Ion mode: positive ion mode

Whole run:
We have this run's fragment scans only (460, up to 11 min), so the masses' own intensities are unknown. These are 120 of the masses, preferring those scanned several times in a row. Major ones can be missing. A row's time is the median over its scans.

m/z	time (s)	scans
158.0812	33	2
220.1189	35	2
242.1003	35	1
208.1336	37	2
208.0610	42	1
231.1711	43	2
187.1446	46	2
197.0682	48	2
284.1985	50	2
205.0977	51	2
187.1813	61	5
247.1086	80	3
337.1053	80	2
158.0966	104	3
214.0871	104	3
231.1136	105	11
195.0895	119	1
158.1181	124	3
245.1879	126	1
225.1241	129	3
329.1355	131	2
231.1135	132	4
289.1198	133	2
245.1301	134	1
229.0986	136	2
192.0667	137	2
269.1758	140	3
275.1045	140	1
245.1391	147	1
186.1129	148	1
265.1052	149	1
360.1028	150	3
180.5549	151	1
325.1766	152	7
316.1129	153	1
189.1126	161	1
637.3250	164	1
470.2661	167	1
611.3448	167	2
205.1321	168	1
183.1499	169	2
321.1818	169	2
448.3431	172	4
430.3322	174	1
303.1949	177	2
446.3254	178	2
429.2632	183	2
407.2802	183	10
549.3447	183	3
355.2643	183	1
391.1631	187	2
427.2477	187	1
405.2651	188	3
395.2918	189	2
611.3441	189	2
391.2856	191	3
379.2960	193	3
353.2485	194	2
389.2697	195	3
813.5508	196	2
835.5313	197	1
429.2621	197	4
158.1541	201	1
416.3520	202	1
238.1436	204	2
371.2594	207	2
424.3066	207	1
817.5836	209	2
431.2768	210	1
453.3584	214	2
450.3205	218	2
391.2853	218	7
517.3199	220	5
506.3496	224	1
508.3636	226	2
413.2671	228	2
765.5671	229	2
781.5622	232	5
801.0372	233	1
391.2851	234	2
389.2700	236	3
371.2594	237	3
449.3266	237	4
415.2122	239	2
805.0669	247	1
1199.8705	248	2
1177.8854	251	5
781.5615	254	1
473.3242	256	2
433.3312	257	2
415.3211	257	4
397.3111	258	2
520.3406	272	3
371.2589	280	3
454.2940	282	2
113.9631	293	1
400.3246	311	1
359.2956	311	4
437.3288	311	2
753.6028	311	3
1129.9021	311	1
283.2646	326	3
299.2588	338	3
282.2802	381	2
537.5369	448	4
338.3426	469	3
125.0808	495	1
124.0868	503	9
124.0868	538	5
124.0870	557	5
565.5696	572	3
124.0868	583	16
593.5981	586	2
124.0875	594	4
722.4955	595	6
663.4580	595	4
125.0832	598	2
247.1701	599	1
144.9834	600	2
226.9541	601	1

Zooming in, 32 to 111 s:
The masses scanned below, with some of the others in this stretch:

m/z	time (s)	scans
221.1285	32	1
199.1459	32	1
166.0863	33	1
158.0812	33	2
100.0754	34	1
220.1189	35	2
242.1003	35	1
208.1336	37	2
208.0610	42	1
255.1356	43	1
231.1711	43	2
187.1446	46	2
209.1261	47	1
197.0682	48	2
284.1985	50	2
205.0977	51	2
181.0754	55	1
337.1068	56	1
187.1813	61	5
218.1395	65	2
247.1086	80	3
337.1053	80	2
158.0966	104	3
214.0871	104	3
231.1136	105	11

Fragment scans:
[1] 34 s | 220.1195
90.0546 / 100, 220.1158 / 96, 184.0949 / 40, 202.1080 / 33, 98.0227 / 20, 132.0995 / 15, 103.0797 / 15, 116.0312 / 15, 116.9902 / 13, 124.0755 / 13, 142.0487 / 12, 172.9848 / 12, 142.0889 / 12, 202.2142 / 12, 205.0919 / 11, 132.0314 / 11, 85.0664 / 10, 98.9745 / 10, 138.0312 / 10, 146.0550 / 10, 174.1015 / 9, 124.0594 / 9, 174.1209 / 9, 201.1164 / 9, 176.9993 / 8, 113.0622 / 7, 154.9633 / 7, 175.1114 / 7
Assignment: Precursor loses H2O to 202.1080. Fragments with one fitting formula: 90.0546 C3H8NO2+. No formula scored well. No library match.

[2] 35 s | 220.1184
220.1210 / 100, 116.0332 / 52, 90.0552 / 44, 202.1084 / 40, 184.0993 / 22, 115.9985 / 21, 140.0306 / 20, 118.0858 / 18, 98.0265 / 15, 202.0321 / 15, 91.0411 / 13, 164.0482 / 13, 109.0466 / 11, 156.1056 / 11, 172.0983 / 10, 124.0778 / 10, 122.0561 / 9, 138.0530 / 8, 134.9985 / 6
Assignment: Precursor loses H2O to 202.1084. Formula candidates: C9H18NO5+ 0.84. If right, neutral C9H17NO5, [M+H]+. If C9H18NO5+: assigned product ions: 202.1084 C9H16NO4+, 118.0858 C5H12NO2+, 116.0332 C4H6NO3+, 115.9985 C3H2NO4+, 90.0552 C3H8NO2+. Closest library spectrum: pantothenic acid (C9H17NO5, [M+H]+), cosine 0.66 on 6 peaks; too weak to name it.

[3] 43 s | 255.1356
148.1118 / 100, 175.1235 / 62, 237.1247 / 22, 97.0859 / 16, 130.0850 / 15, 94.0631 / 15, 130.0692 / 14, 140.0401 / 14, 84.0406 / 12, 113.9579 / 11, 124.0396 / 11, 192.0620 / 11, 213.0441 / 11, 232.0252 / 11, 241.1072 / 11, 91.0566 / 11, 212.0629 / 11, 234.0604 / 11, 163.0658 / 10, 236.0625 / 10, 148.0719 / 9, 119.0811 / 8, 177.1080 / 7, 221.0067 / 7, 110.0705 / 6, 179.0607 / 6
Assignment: [M+H]+ of C12H18N2O4; best candidate, uncertain: pyrraline, NC(CCCCn1c(C=O)ccc1CO)C(=O)O. Confidence 0.60. Likely class: Carboxylic acids and derivatives. A better scan would help confirm this.
Annotated peaks:
- 119.0811 = C4H11N2O2+
- 124.0396 = C6H6NO2+
- 130.0850 = C6H12NO2+
- 148.1118 = C10H14N+
- 175.1235 = C11H15N2+ loss of CH4O4
- 237.1247 = C12H17N2O3+ loss of H2O
Ranked candidates for C12H18N2O4 [M+H]+:
- 60% pyrraline, NC(CCCCn1c(C=O)ccc1CO)C(=O)O
- 40% something else

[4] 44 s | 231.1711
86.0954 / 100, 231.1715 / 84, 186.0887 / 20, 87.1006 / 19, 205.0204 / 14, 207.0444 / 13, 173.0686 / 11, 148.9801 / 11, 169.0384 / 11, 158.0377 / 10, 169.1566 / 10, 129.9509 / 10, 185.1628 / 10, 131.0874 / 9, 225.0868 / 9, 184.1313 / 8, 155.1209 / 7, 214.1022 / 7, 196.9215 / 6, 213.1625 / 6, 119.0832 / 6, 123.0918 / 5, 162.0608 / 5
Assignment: Ion C11H23N2O3+, likely [M+H]+ of C11H22N2O3; structure open.

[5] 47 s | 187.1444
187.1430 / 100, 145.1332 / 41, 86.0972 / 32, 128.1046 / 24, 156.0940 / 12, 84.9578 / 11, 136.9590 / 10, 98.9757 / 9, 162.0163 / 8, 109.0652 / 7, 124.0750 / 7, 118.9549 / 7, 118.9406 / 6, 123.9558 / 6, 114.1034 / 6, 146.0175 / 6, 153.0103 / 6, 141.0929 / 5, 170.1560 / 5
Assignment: Ion C9H19N2O2+, likely [M+H]+ of C9H18N2O2; structure open.

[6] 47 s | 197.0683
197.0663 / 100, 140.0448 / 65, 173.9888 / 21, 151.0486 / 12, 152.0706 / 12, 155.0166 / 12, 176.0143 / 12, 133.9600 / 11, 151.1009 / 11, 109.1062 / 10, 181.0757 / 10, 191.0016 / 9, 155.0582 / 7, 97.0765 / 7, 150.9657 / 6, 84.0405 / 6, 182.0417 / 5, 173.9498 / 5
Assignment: Tentative composition C7H9N4O3+. A better scan would help confirm this.

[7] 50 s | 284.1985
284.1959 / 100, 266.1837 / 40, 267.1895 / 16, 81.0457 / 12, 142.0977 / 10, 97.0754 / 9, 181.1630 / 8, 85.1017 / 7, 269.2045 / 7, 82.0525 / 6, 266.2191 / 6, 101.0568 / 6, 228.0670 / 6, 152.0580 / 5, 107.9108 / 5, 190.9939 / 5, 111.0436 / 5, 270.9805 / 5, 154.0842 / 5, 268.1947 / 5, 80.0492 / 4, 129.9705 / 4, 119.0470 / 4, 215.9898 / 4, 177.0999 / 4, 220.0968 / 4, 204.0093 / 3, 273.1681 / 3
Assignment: Tentative composition C14H26N3O3+. A better scan would help confirm this.

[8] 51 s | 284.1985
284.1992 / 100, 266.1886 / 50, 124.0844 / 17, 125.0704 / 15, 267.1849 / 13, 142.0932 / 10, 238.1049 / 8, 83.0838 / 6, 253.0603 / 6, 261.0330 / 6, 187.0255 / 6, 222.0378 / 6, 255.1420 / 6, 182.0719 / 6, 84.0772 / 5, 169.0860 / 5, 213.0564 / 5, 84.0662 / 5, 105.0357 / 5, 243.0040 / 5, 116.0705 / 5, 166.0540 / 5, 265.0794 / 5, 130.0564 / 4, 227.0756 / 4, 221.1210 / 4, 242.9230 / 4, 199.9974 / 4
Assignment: Precursor loses H2O to 266.1886. Fragments with one fitting formula: 116.0705 C5H10NO2+. No formula scored well. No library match.

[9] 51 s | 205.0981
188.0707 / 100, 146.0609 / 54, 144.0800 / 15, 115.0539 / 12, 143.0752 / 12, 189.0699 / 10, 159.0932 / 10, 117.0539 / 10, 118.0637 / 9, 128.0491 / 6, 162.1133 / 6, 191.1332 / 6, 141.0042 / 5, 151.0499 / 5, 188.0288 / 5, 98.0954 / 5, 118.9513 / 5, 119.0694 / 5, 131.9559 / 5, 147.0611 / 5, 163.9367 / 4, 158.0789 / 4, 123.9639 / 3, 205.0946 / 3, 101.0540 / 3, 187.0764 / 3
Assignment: [M+H]+ of C11H12N2O2, probably Tryptophan, NC(Cc1c[nH]c2ccccc12)C(=O)O. A better scan would help confirm this. Confidence 0.87.
Annotated peaks:
- 115.0539 = C9H7+ loss of C2H6N2O2
- 128.0491 = C9H6N+ loss of C2H7NO2
- 144.0800 = C10H10N+ loss of CH3NO2
- 146.0609 = C9H8NO+ loss of C2H5NO
- 151.0499 = C7H7N2O2+ loss of C4H6
- 188.0707 = C11H10NO2+ loss of NH3
- 205.0946 = precursor
Ranked candidates for C11H12N2O2 [M+H]+:
- 87% Tryptophan, NC(Cc1c[nH]c2ccccc12)C(=O)O
- 13% something else

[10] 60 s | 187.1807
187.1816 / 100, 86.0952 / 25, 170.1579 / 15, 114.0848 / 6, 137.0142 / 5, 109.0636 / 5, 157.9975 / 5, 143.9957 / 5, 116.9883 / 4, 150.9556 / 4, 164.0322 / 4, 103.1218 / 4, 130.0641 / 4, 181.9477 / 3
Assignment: Ion C10H23N2O+, likely [M+H]+ of C10H22N2O; structure open.

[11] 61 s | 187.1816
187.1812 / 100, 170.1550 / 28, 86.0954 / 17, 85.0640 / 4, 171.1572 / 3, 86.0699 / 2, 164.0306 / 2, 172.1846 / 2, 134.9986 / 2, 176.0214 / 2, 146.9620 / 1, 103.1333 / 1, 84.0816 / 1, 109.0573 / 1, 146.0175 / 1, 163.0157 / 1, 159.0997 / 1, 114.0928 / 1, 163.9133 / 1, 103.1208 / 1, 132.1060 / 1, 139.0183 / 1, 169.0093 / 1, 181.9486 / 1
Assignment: The ion is C10H23N2O+. A better scan would help confirm this.

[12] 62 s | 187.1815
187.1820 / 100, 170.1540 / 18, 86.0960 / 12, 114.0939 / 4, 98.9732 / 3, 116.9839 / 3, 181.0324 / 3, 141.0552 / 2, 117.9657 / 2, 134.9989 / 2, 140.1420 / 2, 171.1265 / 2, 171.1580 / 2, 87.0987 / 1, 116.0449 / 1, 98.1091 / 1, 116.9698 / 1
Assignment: Precursor loses NH3 to 170.1540. Fragments with one fitting formula: 86.0960 C5H12N+. Formula candidates: C10H23N2O+ 0.46. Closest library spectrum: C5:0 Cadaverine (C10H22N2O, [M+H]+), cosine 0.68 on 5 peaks; too weak to name it.

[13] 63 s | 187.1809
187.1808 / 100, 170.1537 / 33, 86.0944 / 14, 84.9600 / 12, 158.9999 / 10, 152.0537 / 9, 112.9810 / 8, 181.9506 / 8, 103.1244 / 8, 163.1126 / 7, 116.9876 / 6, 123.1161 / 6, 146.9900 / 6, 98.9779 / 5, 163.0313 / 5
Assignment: Ion C10H23N2O+, likely [M+H]+ of C10H22N2O; structure open.

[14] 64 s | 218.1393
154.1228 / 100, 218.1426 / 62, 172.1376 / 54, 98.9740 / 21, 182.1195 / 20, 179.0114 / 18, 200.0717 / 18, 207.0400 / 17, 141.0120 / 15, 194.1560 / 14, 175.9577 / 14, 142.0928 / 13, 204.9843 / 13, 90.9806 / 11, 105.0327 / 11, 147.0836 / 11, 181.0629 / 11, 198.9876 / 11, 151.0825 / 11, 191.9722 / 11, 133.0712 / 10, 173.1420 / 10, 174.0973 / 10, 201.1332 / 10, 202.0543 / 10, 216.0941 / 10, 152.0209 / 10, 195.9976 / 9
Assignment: Precursor loses CH2O2 + H2O to 154.1228. Fragments with one fitting formula: 154.1228 C9H16NO+. No formula scored well. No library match.

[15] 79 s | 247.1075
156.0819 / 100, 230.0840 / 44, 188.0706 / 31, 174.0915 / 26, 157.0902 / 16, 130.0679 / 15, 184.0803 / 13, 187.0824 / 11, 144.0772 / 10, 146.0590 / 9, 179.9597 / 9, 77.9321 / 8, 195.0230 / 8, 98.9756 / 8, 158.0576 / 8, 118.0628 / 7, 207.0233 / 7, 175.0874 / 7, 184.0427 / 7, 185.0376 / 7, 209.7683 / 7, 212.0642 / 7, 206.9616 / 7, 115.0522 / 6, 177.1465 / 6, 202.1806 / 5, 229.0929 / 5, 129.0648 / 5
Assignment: Ion C13H15N2O3+, likely [M+H]+ of C13H14N2O3; structure open.

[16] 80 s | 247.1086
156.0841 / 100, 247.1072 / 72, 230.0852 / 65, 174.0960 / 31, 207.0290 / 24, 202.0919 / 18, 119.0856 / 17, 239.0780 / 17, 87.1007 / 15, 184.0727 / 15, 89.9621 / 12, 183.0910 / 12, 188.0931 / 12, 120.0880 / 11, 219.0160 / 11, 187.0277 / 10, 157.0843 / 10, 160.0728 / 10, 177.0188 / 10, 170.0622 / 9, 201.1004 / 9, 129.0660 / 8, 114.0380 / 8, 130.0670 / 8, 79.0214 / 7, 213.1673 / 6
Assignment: Tentative composition C13H15N2O3+. Some main peaks are unassigned, so the spectrum may be mixed.

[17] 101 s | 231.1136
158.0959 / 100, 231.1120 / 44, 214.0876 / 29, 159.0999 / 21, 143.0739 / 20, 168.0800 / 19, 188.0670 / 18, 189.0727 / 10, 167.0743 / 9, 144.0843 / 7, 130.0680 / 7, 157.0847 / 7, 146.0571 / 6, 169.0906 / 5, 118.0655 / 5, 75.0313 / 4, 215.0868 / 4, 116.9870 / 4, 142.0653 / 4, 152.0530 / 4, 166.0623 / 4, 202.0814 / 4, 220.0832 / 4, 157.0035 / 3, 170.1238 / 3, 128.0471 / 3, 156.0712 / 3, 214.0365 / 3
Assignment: [M+H]+ of C13H14N2O2, probably Tetrahydroharman-3-carboxylic acid, CC1NC(C(=O)O)Cc2c1[nH]c1ccccc21. Confidence 0.79. Likely class: Harmala alkaloids. A better scan would help confirm this.
Annotated peaks:
- 118.0655 = C8H8N+
- 158.0959 = C11H12N+ loss of C2H3NO2
- 168.0800 = C12H10N+ loss of CH5NO2
- 231.1120 = precursor
Ranked candidates for C13H14N2O2 [M+H]+:
- 79% Tetrahydroharman-3-carboxylic acid, CC1NC(C(=O)O)Cc2c1[nH]c1ccccc21
- 21% something else

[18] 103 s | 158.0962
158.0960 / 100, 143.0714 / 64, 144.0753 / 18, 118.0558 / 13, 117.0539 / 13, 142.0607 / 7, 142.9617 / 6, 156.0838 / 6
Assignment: The ion is C11H12N+. A better scan would help confirm this. Some main peaks are unassigned, so the spectrum may be mixed.

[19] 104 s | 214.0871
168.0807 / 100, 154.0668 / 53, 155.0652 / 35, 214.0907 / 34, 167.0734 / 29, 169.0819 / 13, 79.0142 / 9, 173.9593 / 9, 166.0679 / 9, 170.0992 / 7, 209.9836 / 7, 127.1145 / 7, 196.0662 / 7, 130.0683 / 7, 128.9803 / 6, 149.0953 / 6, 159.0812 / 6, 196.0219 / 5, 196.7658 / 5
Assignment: Appears at about the same time as scan 17, and the two masses fit one molecule, C13H14N2O2, as [M+H]+ there and [M+H-NH3]+ here. That would make the ion C13H12NO2+.
Annotated peaks:
- 159.0812 = C11H11O+ loss of C2HNO
- 167.0734 = C12H9N+•
- 168.0807 = C12H10N+ loss of CH2O2

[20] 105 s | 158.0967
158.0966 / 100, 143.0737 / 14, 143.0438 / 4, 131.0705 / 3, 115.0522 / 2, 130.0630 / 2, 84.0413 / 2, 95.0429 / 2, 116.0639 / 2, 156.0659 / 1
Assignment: The ion is C11H12N+. Possibly formed in the source.

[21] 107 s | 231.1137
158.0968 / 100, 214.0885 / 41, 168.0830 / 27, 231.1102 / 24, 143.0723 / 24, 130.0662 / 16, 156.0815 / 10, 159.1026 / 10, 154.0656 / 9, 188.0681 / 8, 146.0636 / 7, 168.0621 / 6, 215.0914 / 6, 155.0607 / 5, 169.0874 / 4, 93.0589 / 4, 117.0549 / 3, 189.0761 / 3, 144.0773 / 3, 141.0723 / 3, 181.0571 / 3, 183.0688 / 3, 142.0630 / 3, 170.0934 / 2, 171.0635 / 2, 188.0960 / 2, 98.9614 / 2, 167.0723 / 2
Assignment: [M+H]+ of C13H14N2O2, probably Tetrahydroharman-3-carboxylic acid, CC1NC(C(=O)O)Cc2c1[nH]c1ccccc21. Confidence 0.84. Likely class: Harmala alkaloids.
Annotated peaks:
- 143.0723 = C10H9N+•
- 154.0656 = C11H8N+ loss of C2H7NO2
- 155.0607 = C10H7N2+ loss of C3H8O2
- 156.0815 = C11H10N+ loss of C2H5NO2
- 158.0968 = C11H12N+ loss of C2H3NO2
- 231.1102 = precursor
Ranked candidates for C13H14N2O2 [M+H]+:
- 84% Tetrahydroharman-3-carboxylic acid, CC1NC(C(=O)O)Cc2c1[nH]c1ccccc21
- 16% something else

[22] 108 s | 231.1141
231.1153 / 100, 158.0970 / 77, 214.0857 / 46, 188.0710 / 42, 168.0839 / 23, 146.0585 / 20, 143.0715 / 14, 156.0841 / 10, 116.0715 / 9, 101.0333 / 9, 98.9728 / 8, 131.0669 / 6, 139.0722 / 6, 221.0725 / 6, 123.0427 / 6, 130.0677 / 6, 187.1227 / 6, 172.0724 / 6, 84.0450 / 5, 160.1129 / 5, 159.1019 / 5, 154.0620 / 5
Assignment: Formula candidates: C13H15N2O2+ 0.81. If right, neutral C13H14N2O2, [M+H]+. If C13H15N2O2+: assigned ions: 214.0857 C13H12NO2+, 188.0710 C11H10NO2+, 187.1227 C12H15N2+, 160.1129 C11H14N+, 158.0970 C11H12N+, 116.0715 C5H10NO2+, 101.0333 C3H5N2O2+, 84.0450 C4H6NO+. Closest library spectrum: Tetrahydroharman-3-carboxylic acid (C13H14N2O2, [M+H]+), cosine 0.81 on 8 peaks; too weak to name it.

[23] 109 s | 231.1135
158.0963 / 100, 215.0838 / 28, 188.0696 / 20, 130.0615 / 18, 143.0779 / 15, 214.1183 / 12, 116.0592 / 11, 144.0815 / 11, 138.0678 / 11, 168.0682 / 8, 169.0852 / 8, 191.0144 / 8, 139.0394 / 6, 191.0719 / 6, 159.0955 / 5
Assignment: Ion C13H15N2O2+, likely [M+H]+ of C13H14N2O2; structure open. Confidence 0.86.
Annotated peaks:
- 138.0678 = C8H10O2+•
- 144.0815 = C10H10N+ loss of C3H5NO2
- 158.0963 = C11H12N+ loss of C2H3NO2
- 188.0696 = C11H10NO2+ loss of C2H5N
Ranked candidates for C13H14N2O2 [M+H]+:
- 31% Tetrahydroharman-3-carboxylic acid, CC1NC(C(=O)O)Cc2c1[nH]c1ccccc21
- 69% something else

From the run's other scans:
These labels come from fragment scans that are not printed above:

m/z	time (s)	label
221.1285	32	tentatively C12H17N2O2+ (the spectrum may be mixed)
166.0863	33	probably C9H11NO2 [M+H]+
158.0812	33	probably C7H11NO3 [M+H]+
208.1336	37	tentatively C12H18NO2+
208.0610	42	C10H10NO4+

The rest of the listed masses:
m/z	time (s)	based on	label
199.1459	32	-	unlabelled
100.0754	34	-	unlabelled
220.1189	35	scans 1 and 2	unlabelled
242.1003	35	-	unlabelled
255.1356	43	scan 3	tentatively pyrraline, C12H18N2O4 [M+H]+
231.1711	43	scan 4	probably C11H22N2O3 [M+H]+
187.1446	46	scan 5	probably C9H18N2O2 [M+H]+
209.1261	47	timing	probably [M+Na]+ of the molecule that gives 187.1446 (C9H18N2O2)
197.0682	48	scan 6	tentatively C7H9N4O3+
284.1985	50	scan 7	tentatively C14H26N3O3+
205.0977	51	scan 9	likely Tryptophan, C11H12N2O2 [M+H]+
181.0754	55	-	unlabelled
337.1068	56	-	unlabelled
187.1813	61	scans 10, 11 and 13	probably C10H22N2O [M+H]+
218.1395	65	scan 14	unlabelled
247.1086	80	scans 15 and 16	probably C13H14N2O3 [M+H]+
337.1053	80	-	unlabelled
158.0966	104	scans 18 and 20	probably C11H12N+ (the spectrum may be mixed)
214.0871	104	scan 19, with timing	probably [M+H-NH3]+ of the molecule that gives 231.1136 (likely Tetrahydroharman-3-carboxylic acid)
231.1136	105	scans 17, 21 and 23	likely Tetrahydroharman-3-carboxylic acid, C13H14N2O2 [M+H]+

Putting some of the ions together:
- At 46 s, 2 masses probably come from one molecule, C9H18N2O2: 187.1446 [M+H]+ and 209.1261 [M+Na]+.
- At 105 s, 2 masses probably come from one molecule, likely Tetrahydroharman-3-carboxylic acid (C13H14N2O2): 231.1136 [M+H]+ and 214.0871 [M+H-NH3]+.